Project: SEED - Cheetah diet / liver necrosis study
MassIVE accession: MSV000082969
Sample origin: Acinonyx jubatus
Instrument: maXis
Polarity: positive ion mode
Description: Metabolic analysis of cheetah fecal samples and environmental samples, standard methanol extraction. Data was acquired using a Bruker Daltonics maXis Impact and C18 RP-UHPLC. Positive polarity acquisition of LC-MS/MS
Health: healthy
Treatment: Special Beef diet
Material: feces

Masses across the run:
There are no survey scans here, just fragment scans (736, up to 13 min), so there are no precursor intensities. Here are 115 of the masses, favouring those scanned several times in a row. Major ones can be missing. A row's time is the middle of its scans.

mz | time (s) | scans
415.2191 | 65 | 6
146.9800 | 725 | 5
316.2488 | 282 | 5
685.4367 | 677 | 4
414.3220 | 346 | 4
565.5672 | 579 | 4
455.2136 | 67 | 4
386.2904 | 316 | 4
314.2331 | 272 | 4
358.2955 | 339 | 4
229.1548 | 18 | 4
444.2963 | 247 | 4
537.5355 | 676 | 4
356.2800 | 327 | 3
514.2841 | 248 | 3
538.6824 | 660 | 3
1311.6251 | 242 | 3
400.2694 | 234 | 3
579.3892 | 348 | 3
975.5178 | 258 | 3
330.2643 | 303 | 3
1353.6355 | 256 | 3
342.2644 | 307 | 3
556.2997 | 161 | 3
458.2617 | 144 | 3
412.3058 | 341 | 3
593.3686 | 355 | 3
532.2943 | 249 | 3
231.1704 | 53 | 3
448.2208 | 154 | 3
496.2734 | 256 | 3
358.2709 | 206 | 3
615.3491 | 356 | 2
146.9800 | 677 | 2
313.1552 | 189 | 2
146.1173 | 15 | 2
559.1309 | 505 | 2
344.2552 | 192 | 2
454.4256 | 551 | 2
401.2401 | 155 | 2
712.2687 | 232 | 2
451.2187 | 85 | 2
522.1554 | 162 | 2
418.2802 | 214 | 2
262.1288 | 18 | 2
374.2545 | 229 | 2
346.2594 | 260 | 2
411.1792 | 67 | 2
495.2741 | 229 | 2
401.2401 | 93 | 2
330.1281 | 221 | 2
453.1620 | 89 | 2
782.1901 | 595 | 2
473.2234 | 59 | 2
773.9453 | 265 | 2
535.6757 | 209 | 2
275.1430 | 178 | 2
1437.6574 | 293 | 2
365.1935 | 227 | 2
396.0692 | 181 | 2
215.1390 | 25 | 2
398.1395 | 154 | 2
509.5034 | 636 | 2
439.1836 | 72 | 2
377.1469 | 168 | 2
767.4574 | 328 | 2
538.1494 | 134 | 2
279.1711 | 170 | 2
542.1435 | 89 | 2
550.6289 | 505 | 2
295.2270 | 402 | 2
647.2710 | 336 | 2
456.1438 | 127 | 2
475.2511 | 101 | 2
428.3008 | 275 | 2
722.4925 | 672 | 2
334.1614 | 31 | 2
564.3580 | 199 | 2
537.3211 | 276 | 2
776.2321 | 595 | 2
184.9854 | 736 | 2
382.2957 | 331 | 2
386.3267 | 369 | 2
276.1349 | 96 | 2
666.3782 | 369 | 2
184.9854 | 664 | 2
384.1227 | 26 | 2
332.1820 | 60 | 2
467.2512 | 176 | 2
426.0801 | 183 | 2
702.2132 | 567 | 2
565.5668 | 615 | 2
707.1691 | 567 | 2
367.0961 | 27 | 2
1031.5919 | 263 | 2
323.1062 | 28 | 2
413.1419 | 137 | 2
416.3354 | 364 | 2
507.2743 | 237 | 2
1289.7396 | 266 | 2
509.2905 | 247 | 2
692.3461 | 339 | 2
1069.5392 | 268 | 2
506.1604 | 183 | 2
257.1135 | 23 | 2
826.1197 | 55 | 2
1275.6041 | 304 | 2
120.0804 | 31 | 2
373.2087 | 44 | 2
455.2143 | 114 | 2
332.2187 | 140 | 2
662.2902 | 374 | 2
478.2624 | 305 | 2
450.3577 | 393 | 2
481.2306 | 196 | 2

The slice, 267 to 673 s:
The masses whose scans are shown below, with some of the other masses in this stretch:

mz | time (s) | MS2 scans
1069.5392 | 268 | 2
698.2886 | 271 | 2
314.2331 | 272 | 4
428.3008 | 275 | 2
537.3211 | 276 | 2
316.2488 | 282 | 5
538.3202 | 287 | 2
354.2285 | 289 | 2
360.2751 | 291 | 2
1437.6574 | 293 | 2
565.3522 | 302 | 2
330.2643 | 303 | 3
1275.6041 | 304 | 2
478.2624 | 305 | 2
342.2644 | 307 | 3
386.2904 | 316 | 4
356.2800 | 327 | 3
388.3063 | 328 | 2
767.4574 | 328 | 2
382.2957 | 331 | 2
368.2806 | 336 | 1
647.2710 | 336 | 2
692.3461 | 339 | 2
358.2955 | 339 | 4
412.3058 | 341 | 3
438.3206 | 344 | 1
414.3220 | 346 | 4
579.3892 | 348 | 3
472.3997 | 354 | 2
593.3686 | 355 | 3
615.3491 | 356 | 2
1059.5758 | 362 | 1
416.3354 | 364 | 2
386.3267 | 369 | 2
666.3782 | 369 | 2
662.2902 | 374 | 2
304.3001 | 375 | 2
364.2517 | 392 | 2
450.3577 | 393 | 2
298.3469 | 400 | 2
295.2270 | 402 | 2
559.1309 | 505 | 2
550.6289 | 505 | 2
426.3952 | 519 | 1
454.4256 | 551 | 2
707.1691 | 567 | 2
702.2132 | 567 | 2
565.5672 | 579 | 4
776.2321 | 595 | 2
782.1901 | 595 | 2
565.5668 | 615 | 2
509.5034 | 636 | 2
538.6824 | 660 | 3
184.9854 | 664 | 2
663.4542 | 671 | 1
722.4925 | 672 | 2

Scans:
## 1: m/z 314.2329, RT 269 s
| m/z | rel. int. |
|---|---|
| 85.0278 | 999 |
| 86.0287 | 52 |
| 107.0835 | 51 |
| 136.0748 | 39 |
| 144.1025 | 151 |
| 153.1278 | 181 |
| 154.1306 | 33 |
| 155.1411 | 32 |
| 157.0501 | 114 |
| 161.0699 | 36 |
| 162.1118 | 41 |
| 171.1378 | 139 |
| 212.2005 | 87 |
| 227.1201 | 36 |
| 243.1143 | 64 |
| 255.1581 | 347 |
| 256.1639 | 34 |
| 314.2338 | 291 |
Lipid: CAR 10:1 (C17H31NO4, [M+H]+).
Peak formulas, by exact mass:
m/z 85.0278 C4H5O2+
m/z 144.1025 C7H14NO2+
m/z 153.1278 C10H17O+
m/z 157.0501 C7H9O4+
m/z 162.1118 C7H16NO3+
m/z 171.1378 C10H19O2+
m/z 212.2005 C13H26NO+
m/z 255.1581 C14H23O4+ loss of C3H9N
m/z 314.2338 precursor

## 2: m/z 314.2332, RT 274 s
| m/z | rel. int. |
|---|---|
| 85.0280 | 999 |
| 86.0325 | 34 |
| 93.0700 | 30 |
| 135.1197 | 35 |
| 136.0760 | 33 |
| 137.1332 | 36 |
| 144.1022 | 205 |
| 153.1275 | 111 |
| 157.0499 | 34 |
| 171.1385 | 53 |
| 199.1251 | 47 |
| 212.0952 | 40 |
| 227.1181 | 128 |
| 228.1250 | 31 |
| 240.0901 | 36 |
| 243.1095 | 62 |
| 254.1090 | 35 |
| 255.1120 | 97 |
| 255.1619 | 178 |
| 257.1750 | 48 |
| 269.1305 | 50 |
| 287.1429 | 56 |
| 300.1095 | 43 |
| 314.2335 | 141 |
The ion is C17H32NO4+. (p = 1.00). Class: Fatty Acyls.
Peak formulas, by exact mass:
m/z 85.0280 C4H5O2+
m/z 144.1022 C7H14NO2+
m/z 153.1275 C10H17O+
m/z 171.1385 C10H19O2+
m/z 257.1750 C14H25O4+ loss of C3H7N
m/z 314.2335 precursor

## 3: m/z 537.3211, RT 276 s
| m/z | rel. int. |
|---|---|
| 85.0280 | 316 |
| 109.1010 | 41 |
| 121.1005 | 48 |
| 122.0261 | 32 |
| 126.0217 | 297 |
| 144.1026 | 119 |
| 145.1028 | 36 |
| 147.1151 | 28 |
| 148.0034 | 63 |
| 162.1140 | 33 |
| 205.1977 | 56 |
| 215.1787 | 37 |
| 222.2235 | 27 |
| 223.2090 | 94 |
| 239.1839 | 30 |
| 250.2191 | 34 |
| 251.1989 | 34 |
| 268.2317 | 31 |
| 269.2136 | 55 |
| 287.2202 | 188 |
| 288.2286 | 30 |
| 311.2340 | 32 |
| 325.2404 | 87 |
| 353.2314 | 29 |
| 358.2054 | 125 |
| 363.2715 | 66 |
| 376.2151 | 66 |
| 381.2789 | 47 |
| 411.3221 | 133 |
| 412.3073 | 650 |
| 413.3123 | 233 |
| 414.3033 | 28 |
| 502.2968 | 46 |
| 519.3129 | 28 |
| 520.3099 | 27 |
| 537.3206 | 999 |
C25H49N2O8S+; most likely C25H48N2O8S as [M+H]+. No structure assigned. (p = 0.93). Class: Fatty Acyls.
Peak formulas, by exact mass:
m/z 85.0280 C4H5O2+
m/z 109.1010 C8H13+
m/z 121.1005 C9H13+
m/z 122.0261 C3H8NO2S+
m/z 126.0217 C2H8NO3S+
m/z 144.1026 C7H14NO2+
m/z 215.1787 C16H23+
m/z 287.2202 C16H31O4+
m/z 311.2340 C17H31N2O3+
m/z 325.2404 C22H31NO+•
m/z 353.2314 C20H33O5+
m/z 358.2054 C18H32NO4S+
m/z 363.2715 C23H39OS+
m/z 376.2151 C18H34NO5S+
m/z 381.2789 C18H41N2O4S+
m/z 411.3221 C23H43N2O4+
m/z 412.3073 C23H42NO5+
m/z 414.3033 C23H44NO3S+
m/z 537.3206 precursor
Structure candidates for C25H48N2O8S [M+H]+, most likely first:
C[N+](C)(C)CC(CC(=O)[O-])OC(=O)CCCCCCCCCCCCCCC(=O)NCCS(=O)(=O)O (in silico): 0.22
other: 0.78

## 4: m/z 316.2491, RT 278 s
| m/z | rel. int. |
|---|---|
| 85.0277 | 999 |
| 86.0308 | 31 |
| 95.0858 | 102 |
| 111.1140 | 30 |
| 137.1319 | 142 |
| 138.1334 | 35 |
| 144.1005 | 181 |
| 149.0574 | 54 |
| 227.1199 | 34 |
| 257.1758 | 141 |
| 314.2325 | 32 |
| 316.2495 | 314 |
CAR 10:0, C17H33NO4, [M+H]+; acylcarnitine by its class-specific fragments.
Peak formulas, by exact mass:
m/z 85.0277 C4H5O2+
m/z 95.0858 C7H11+
m/z 137.1319 C10H17+
m/z 257.1758 C14H25O4+ loss of C3H9N
m/z 316.2495 precursor

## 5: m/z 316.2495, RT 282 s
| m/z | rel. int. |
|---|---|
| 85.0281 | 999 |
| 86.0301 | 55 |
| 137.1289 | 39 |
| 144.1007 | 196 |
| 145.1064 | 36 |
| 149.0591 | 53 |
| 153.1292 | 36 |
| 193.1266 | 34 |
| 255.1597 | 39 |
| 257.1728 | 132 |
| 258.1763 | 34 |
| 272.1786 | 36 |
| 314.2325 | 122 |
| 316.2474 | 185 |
Fragments are those of a acylcarnitine. Mass fits CAR 10:0, C17H33NO4, as [M+H]+.
Peak formulas, by exact mass:
m/z 85.0281 C4H5O2+
m/z 149.0591 C9H9O2+
m/z 316.2474 precursor

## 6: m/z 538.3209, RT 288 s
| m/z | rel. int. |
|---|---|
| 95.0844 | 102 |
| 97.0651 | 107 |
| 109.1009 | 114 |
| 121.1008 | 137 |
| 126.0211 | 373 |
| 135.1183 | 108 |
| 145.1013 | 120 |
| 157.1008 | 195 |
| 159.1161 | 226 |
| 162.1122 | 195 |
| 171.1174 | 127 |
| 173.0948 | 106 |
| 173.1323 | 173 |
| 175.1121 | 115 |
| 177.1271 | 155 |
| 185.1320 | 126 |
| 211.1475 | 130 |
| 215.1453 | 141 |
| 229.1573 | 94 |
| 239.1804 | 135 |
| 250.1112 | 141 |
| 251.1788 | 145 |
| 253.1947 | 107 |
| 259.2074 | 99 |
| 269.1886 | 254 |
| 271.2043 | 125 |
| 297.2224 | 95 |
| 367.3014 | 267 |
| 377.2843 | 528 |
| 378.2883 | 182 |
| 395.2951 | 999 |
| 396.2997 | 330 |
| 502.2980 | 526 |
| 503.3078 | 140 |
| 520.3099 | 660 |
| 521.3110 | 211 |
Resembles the [M+H]+ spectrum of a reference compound (CC(CCCC(C)C1CCC2C3C(O)CC4=CC(=O)CCC4(C)C3CCC12C)C(=O)O, m/z 431.3156); the precursor differs by +C2H5NO2S. That gives C29H47NO6S ([M+H]+). The formula is firmer than the structure.
Peak formulas, by exact mass:
m/z 97.0651 C6H9O+
m/z 109.1009 C8H13+
m/z 121.1008 C9H13+
m/z 145.1013 C11H13+
m/z 157.1008 C12H13+
m/z 159.1161 C12H15+
m/z 173.1323 C13H17+
m/z 175.1121 C12H15O+
m/z 177.1271 C12H17O+
m/z 211.1475 C16H19+
m/z 215.1453 C12H23OS+
m/z 239.1804 C18H23+
m/z 253.1947 C19H25+
m/z 269.1886 C19H25O+
m/z 271.2043 C19H27O+
m/z 297.2224 C21H29O+
m/z 367.3014 C23H43OS+
m/z 377.2843 C27H37O+
m/z 395.2951 C27H39O2+
m/z 502.2980 C29H44NO4S+ loss of 2 H2O
m/z 503.3078 C29H45NO4S+•
m/z 520.3099 C29H46NO5S+ loss of H2O

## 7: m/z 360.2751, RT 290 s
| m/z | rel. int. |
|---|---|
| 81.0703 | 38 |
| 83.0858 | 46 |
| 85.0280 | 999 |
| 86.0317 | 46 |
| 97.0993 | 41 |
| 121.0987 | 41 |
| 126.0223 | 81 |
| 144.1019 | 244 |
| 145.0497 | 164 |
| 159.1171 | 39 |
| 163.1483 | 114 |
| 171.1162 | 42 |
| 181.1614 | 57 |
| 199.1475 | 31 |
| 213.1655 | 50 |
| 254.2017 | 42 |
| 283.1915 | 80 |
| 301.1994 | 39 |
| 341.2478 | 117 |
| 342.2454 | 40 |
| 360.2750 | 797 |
[M+H]+ of CAR 12:0;O, C19H37NO5 (rule-based lipid annotation).
Peak formulas, by exact mass:
m/z 83.0858 C6H11+
m/z 85.0280 C4H5O2+
m/z 144.1019 C7H14NO2+
m/z 145.0497 C6H9O4+
m/z 163.1483 C12H19+
m/z 171.1162 C13H15+
m/z 283.1915 C16H27O4+
m/z 360.2750 precursor

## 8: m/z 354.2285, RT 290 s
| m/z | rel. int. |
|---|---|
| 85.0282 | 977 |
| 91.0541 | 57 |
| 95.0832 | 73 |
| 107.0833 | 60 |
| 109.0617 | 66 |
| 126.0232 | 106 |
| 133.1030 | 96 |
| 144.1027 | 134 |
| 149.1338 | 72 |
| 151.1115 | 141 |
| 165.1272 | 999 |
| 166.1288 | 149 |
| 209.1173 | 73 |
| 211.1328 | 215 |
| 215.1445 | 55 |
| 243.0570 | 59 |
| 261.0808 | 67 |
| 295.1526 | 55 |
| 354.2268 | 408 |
Lipid: CAR 12:3;O (C19H31NO5, [M+H]+). Only the carbons, unsaturation and extra oxygens of the chain are known.
Peak formulas, by exact mass:
m/z 85.0282 C4H5O2+
m/z 91.0541 C7H7+
m/z 144.1027 C7H14NO2+
m/z 151.1115 C10H15O+
m/z 165.1272 C11H17O+
m/z 209.1173 C12H17O3+
m/z 211.1328 C12H19O3+
m/z 295.1526 C16H23O5+ loss of C3H9N
m/z 354.2268 precursor

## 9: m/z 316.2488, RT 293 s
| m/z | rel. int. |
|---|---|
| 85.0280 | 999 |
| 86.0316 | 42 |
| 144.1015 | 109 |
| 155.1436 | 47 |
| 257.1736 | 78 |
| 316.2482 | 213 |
[M+H]+ of CAR 10:0, C17H33NO4 (rule-based lipid annotation).
Peak formulas, by exact mass:
m/z 85.0280 C4H5O2+
m/z 144.1015 C7H14NO2+
m/z 155.1436 C10H19O+
m/z 257.1736 C14H25O4+ loss of C3H9N
m/z 316.2482 precursor

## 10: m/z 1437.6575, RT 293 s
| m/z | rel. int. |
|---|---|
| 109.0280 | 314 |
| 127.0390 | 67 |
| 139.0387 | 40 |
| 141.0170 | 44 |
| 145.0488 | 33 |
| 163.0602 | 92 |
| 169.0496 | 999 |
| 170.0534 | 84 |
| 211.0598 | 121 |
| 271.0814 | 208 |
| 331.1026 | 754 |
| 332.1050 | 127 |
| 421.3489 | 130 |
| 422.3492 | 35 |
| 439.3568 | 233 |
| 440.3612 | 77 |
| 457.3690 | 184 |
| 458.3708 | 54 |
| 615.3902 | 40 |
C67H104O33, seen as [M+H]+. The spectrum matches soyasaponin Ab, CC(=O)OCC1OC(OC2C(O)COC(OC3C(O)C(C)(C)CC4C5=CCC6C7(C)CCC(OC8OC(C(=O)O)C(O)C(O)C8OC8OC(CO)C(O)C(O)C8OC8OC(CO)C(O)C(O)C8O)C(C)(CO)C7CCC6(C)C5(C)CCC43C)C2O)C(OC(C)=O)C(OC(C)=O)C1OC(C)=O (MSI level 2). Stereochemistry is not determined.

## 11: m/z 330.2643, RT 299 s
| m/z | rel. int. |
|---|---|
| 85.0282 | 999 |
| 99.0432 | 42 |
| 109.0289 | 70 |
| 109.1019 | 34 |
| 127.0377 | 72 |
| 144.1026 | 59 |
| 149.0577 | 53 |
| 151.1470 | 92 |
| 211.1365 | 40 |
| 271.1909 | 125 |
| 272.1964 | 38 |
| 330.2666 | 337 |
CAR 11:0, C18H35NO4, [M+H]+; acylcarnitine by its class-specific fragments. Branching and the place of the chain on the backbone are not determined.
Peak formulas, by exact mass:
m/z 85.0282 C4H5O2+
m/z 99.0432 C5H7O2+
m/z 109.0289 C6H5O2+
m/z 144.1026 C7H14NO2+
m/z 151.1470 C11H19+
m/z 271.1909 C15H27O4+ loss of C3H9N
m/z 330.2666 precursor

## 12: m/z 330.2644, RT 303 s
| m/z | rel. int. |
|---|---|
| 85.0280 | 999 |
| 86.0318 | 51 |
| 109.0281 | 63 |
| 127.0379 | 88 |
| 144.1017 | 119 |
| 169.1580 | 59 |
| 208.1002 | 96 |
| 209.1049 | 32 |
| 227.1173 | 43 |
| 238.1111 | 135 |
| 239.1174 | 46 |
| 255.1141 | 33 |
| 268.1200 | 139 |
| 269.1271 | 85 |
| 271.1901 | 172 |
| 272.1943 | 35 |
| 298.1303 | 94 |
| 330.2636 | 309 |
Lipid: CAR 11:0 (C18H35NO4, [M+H]+).
Peak formulas, by exact mass:
m/z 85.0280 C4H5O2+
m/z 109.0281 C6H5O2+
m/z 127.0379 C6H7O3+
m/z 144.1017 C7H14NO2+
m/z 169.1580 C11H21O+
m/z 271.1901 C15H27O4+ loss of C3H9N
m/z 330.2636 precursor

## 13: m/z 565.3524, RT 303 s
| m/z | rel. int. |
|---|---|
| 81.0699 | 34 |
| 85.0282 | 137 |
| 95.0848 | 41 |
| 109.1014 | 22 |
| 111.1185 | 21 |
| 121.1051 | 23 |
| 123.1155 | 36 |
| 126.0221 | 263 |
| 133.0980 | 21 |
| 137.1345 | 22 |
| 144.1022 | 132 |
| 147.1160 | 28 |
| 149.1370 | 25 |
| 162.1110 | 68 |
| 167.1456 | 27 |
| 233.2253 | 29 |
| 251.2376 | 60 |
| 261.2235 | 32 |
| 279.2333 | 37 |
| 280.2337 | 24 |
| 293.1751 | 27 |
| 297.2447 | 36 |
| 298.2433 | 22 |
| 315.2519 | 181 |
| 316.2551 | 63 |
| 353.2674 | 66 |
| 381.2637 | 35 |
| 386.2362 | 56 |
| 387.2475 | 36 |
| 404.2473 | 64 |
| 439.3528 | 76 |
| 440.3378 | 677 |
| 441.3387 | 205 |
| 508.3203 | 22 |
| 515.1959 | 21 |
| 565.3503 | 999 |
C27H53N2O8S+; most likely C27H52N2O8S as [M+H]+. No structure assigned. (p = 0.95). Class: Fatty Acyls.
Peak formulas, by exact mass:
m/z 81.0699 C6H9+
m/z 85.0282 C4H5O2+
m/z 95.0848 C7H11+
m/z 126.0221 C2H8NO3S+
m/z 144.1022 C7H14NO2+
m/z 147.1160 C11H15+
m/z 233.2253 C17H29+
m/z 251.2376 C17H31O+
m/z 261.2235 C15H33OS+
m/z 293.1751 C17H25O4+
m/z 315.2519 C18H35O4+
m/z 353.2674 C21H37O4+
m/z 381.2637 C22H37O5+
m/z 386.2362 C20H36NO4S+
m/z 387.2475 C19H35N2O6+
m/z 404.2473 C20H38NO5S+
m/z 439.3528 C25H47N2O4+
m/z 440.3378 C25H46NO5+
m/z 565.3503 precursor
Structure candidates for C27H52N2O8S [M+H]+, most likely first:
C[N+](C)(C)CC(CC(=O)[O-])OC(=O)CCCCCCCCCCCCCCCCC(=O)NCCS(=O)(=O)O (in silico): 0.22
other: 0.78

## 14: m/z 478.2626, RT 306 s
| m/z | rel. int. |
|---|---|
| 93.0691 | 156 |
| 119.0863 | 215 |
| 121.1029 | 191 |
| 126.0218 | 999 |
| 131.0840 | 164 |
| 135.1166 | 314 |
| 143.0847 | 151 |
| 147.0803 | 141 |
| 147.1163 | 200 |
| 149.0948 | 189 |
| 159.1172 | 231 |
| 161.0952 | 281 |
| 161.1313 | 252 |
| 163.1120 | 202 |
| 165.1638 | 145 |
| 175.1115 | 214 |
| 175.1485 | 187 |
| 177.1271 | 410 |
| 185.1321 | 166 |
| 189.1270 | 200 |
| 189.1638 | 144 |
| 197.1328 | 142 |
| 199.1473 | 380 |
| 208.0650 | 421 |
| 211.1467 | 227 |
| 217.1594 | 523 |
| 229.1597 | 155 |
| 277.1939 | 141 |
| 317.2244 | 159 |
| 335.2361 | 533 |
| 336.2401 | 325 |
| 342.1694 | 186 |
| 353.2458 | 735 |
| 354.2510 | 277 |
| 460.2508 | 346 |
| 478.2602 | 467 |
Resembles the [M+H-2H2O]+ spectrum of taurohyocholic acid (CC(CCC(=O)NCCS(=O)(=O)O)C1CCC2C3C(O)C(O)C4CC(O)CCC4(C)C3CCC12C, m/z 480.2778); the precursor differs by -H2. Ion formula C26H40NO5S+. The scaffold is a hypothesis.
Peak formulas, by exact mass:
m/z 119.0863 C9H11+
m/z 126.0218 C2H8NO3S+
m/z 135.1166 C10H15+
m/z 143.0847 C11H11+
m/z 147.1163 C11H15+
m/z 159.1172 C12H15+
m/z 161.0952 C11H13O+
m/z 163.1120 C11H15O+
m/z 175.1115 C12H15O+
m/z 175.1485 C13H19+
m/z 177.1271 C12H17O+
m/z 185.1321 C14H17+
m/z 189.1270 C13H17O+
m/z 197.1328 C15H17+
m/z 199.1473 C15H19+
m/z 335.2361 C24H31O+
m/z 353.2458 C24H33O2+
m/z 460.2508 C26H38NO4S+ loss of H2O
m/z 478.2602 precursor

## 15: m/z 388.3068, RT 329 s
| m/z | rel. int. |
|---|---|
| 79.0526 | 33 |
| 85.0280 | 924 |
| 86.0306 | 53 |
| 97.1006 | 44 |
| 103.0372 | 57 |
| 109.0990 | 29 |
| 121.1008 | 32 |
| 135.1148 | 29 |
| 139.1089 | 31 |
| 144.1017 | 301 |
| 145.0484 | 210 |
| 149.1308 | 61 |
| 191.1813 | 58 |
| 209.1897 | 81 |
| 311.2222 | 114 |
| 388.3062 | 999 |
Lipid: CAR 14:0;O (C21H41NO5, [M+H]+). Only the carbons, unsaturation and extra oxygens of the chain are known.
Peak formulas, by exact mass:
m/z 85.0280 C4H5O2+
m/z 97.1006 C7H13+
m/z 144.1017 C7H14NO2+
m/z 209.1897 C14H25O+
m/z 311.2222 C18H31O4+
m/z 388.3062 precursor

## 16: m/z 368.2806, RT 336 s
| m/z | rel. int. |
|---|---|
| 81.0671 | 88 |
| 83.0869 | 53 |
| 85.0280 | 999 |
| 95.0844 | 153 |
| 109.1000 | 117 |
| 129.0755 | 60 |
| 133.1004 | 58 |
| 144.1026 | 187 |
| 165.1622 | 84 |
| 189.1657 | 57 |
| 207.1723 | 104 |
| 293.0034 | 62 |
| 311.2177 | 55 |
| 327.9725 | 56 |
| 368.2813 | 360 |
The ion is C21H38NO4+. (p = 0.95). Class: Fatty Acyls. A better scan would help confirm this.
Peak formulas, by exact mass:
m/z 85.0280 C4H5O2+
m/z 133.1004 C10H13+
m/z 144.1026 C7H14NO2+
m/z 368.2813 precursor

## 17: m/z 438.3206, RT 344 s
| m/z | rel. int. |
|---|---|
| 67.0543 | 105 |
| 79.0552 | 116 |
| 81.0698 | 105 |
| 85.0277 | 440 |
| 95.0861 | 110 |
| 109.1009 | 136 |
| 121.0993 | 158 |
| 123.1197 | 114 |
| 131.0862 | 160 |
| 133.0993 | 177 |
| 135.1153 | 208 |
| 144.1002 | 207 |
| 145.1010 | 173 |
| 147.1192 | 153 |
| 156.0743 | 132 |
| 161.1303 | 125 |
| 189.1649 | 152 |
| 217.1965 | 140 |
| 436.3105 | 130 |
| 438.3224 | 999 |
Best ion formula, uncertain: C25H44NO5+.

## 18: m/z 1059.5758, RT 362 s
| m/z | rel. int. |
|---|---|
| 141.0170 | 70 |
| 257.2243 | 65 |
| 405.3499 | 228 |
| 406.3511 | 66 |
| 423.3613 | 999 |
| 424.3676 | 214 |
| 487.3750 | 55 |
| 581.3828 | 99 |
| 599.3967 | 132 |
C53H87O21+; most likely C53H86O21 as [M+H]+. No structure assigned. (p = 0.86).
Peak formulas, by exact mass:
m/z 405.3499 C30H45+
m/z 423.3613 C30H47O+

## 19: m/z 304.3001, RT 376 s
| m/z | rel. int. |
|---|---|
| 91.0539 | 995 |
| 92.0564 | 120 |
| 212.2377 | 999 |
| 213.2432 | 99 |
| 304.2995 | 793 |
[M]+ of C21H38N: Benzododecinium, CCCCCCCCCCCC[N+](C)(C)Cc1ccccc1, or an isomer much like it. (p = 0.96).
Peak formulas, by exact mass:
m/z 91.0539 C7H7+
m/z 212.2377 C14H30N+ loss of C7H8
m/z 304.2995 precursor

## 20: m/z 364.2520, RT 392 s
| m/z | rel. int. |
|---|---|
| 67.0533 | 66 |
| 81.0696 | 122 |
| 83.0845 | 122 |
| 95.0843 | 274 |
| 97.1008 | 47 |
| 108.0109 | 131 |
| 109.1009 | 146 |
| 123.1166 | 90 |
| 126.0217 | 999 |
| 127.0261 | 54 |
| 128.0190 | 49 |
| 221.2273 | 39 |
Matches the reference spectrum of Tau-C16:0. Formula C18H37NO4S, ion [M+H]+, structure C(CCCCCCC)CCCCCCCC(=O)NCCS(=O)(=O)O. Chain isomers are possible. Compound class: Lipids and lipid-like molecules > Fatty Acyls.
Peak formulas, by exact mass:
m/z 81.0696 C6H9+
m/z 83.0845 C6H11+
m/z 97.1008 C7H13+
m/z 108.0109 C2H6NO2S+
m/z 109.1009 C8H13+
m/z 123.1166 C9H15+
m/z 126.0217 C2H8NO3S+

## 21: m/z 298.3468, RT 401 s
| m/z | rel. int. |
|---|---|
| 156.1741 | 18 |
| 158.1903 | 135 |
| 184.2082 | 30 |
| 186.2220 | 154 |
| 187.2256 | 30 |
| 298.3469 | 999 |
The ion is C20H44N+. (p = 1.00). Class: Organonitrogen compounds.
Peak formulas, by exact mass:
m/z 156.1741 C10H22N+
m/z 158.1903 C10H24N+
m/z 186.2220 C12H28N+
m/z 298.3469 precursor

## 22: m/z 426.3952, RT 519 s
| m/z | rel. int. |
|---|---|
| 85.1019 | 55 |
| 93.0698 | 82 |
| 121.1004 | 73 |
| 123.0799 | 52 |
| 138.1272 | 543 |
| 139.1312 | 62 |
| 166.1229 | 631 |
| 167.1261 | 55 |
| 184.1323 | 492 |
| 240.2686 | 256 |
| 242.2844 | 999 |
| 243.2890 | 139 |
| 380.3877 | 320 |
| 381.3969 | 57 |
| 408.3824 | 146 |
C26H52NO3+; most likely C26H51NO3 as [M+H]+. No structure assigned. (p = 0.99). Class: Fatty Acyls.
Peak formulas, by exact mass:
m/z 85.1019 C6H13+
m/z 93.0698 C7H9+
m/z 121.1004 C9H13+
m/z 123.0799 C8H11O+
m/z 138.1272 C9H16N+
m/z 166.1229 C10H16NO+
m/z 184.1323 C10H18NO2+
m/z 240.2686 C16H34N+
m/z 242.2844 C16H36N+
m/z 380.3877 C25H50NO+ loss of CH2O2
m/z 408.3824 C26H50NO2+ loss of H2O
Structure candidates for C26H51NO3 [M+H]+, most likely first:
CCCCCCCCCCCCCCCCNC(=O)CCCCCCCCC(=O)O (in silico): 0.18
other: 0.82

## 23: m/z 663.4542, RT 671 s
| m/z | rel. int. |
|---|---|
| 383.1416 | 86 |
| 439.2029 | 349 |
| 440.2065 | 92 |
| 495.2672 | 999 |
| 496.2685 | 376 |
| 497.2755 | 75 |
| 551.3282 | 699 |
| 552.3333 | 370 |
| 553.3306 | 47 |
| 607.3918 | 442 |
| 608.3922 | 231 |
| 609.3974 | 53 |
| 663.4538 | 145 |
Level 2: Tris(2,4-di-tert-butylphenyl)phosphate | C42H63O4P | [M+H]+ | CC(C)(C)c1ccc(OP(=O)(Oc2ccc(C(C)(C)C)cc2C(C)(C)C)Oc2ccc(C(C)(C)C)cc2C(C)(C)C)c(C(C)(C)C)c1.
Peak formulas, by exact mass:
m/z 383.1416 C22H24O4P+
m/z 439.2029 C26H32O4P+
m/z 495.2672 C30H40O4P+
m/z 551.3282 C34H48O4P+
m/z 552.3333 C34H49O4P+•
m/z 607.3918 C38H56O4P+ loss of C4H8
m/z 663.4538 precursor

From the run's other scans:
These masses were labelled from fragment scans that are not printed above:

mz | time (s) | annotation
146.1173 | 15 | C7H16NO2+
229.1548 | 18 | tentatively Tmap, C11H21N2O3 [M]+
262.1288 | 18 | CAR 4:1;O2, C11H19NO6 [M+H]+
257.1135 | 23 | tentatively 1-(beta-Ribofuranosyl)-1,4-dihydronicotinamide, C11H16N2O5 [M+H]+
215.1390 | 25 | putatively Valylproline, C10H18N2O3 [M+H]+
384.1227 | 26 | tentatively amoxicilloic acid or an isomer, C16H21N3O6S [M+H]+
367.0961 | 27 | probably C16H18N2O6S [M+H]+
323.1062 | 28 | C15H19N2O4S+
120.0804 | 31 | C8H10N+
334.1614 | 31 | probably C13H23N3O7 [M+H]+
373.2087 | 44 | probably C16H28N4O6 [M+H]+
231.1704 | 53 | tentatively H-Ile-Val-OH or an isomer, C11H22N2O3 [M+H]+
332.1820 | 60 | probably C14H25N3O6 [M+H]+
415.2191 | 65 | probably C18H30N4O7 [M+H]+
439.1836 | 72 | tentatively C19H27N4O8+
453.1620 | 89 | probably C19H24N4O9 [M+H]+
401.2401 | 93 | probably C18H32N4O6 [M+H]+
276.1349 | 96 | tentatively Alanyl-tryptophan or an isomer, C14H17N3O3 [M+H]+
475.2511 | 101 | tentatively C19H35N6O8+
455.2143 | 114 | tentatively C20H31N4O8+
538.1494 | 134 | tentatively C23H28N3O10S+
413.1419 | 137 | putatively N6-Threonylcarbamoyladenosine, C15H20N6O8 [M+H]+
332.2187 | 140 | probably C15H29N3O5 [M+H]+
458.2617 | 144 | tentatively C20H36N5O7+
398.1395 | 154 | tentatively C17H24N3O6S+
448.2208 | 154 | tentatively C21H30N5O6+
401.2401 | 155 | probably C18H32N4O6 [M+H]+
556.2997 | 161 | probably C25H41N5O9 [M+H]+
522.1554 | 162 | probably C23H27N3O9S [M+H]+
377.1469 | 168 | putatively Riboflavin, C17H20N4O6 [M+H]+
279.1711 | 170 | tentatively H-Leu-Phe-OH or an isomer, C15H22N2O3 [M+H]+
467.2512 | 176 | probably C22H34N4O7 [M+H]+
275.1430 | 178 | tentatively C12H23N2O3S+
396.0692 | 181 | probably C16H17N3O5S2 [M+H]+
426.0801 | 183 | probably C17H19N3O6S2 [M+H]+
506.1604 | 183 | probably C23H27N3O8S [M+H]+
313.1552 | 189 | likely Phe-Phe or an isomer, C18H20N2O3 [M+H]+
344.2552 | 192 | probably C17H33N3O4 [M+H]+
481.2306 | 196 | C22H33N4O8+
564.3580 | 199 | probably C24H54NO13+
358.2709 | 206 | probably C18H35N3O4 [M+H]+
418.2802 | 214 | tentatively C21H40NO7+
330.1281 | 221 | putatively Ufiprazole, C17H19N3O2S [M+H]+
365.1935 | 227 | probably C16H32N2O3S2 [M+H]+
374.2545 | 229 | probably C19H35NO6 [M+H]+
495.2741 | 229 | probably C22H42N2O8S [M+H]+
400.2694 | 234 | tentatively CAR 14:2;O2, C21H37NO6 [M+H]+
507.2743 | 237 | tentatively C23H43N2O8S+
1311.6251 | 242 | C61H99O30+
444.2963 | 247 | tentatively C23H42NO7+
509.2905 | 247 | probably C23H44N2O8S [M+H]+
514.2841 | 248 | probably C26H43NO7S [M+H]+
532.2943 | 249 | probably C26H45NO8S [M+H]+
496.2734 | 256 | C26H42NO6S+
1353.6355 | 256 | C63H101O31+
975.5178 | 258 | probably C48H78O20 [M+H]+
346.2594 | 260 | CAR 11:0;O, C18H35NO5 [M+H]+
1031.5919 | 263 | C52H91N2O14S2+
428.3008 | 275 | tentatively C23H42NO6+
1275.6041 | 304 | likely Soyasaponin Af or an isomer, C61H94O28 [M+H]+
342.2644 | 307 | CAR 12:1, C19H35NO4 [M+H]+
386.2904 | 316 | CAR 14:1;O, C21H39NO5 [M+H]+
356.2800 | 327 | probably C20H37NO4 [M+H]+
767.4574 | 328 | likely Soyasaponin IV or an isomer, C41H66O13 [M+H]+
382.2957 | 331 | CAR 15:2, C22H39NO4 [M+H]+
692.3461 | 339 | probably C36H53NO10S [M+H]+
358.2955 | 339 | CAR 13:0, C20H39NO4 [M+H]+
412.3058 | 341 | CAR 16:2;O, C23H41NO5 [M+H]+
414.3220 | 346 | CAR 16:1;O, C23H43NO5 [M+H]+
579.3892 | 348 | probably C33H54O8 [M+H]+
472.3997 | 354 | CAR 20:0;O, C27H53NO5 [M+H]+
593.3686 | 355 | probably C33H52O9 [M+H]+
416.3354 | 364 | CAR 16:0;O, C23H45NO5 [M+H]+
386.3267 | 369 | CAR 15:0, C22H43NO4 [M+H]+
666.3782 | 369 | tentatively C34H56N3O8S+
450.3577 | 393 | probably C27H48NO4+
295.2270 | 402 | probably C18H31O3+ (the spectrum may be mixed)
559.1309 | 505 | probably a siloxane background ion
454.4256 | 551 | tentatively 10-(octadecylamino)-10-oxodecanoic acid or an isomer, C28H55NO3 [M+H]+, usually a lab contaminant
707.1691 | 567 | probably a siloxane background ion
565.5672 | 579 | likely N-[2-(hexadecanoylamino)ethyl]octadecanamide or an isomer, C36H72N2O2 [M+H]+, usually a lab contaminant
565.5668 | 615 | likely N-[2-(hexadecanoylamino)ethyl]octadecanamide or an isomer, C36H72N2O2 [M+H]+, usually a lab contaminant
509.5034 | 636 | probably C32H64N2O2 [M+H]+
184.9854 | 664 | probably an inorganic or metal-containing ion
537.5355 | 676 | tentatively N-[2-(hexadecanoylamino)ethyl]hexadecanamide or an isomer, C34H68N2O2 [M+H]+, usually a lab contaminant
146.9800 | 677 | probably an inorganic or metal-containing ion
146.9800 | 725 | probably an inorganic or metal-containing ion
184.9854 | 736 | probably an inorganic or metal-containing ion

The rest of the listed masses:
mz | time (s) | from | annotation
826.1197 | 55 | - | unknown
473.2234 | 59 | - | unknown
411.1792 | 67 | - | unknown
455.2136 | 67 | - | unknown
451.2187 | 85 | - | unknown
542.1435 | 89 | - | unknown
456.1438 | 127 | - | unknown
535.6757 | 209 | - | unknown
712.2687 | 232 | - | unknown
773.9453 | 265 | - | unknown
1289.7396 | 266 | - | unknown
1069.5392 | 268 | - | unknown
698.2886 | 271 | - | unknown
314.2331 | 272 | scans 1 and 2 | CAR 10:1, C17H31NO4 [M+H]+
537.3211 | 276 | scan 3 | probably C25H48N2O8S [M+H]+
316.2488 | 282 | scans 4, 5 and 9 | CAR 10:0, C17H33NO4 [M+H]+
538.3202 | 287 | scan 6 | probably C29H47NO6S [M+H]+
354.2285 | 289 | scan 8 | CAR 12:3;O, C19H31NO5 [M+H]+
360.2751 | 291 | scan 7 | CAR 12:0;O, C19H37NO5 [M+H]+
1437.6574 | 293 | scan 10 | putatively soyasaponin Ab or an isomer, C67H104O33 [M+H]+
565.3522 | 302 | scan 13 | probably C27H52N2O8S [M+H]+
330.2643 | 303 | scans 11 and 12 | CAR 11:0, C18H35NO4 [M+H]+
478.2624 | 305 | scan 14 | C26H40NO5S+
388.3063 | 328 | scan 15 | CAR 14:0;O, C21H41NO5 [M+H]+
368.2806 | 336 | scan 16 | probably C21H38NO4+
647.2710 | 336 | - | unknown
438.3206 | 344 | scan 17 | tentatively C25H44NO5+
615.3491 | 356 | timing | probably [M+Na]+ of the molecule that gives 593.3686 (C33H52O9)
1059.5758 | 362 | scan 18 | probably C53H86O21 [M+H]+
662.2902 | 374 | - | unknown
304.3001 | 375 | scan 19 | Benzododecinium or an isomer, C21H38N [M]+, usually a lab contaminant
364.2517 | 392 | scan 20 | putatively Tau-C16:0 or an isomer, C18H37NO4S [M+H]+
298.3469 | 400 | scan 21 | C20H44N+
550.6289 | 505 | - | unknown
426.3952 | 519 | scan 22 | probably C26H51NO3 [M+H]+
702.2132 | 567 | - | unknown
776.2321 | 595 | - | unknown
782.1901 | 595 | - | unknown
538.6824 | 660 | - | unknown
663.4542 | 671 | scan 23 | putatively Tris(2,4-di-tert-butylphenyl)phosphate, C42H63O4P [M+H]+, usually a lab contaminant
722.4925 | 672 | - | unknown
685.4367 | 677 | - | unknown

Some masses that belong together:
- At 355 s, 2 masses probably come from one molecule, C33H52O9: 593.3686 [M+H]+ and 615.3491 [M+Na]+.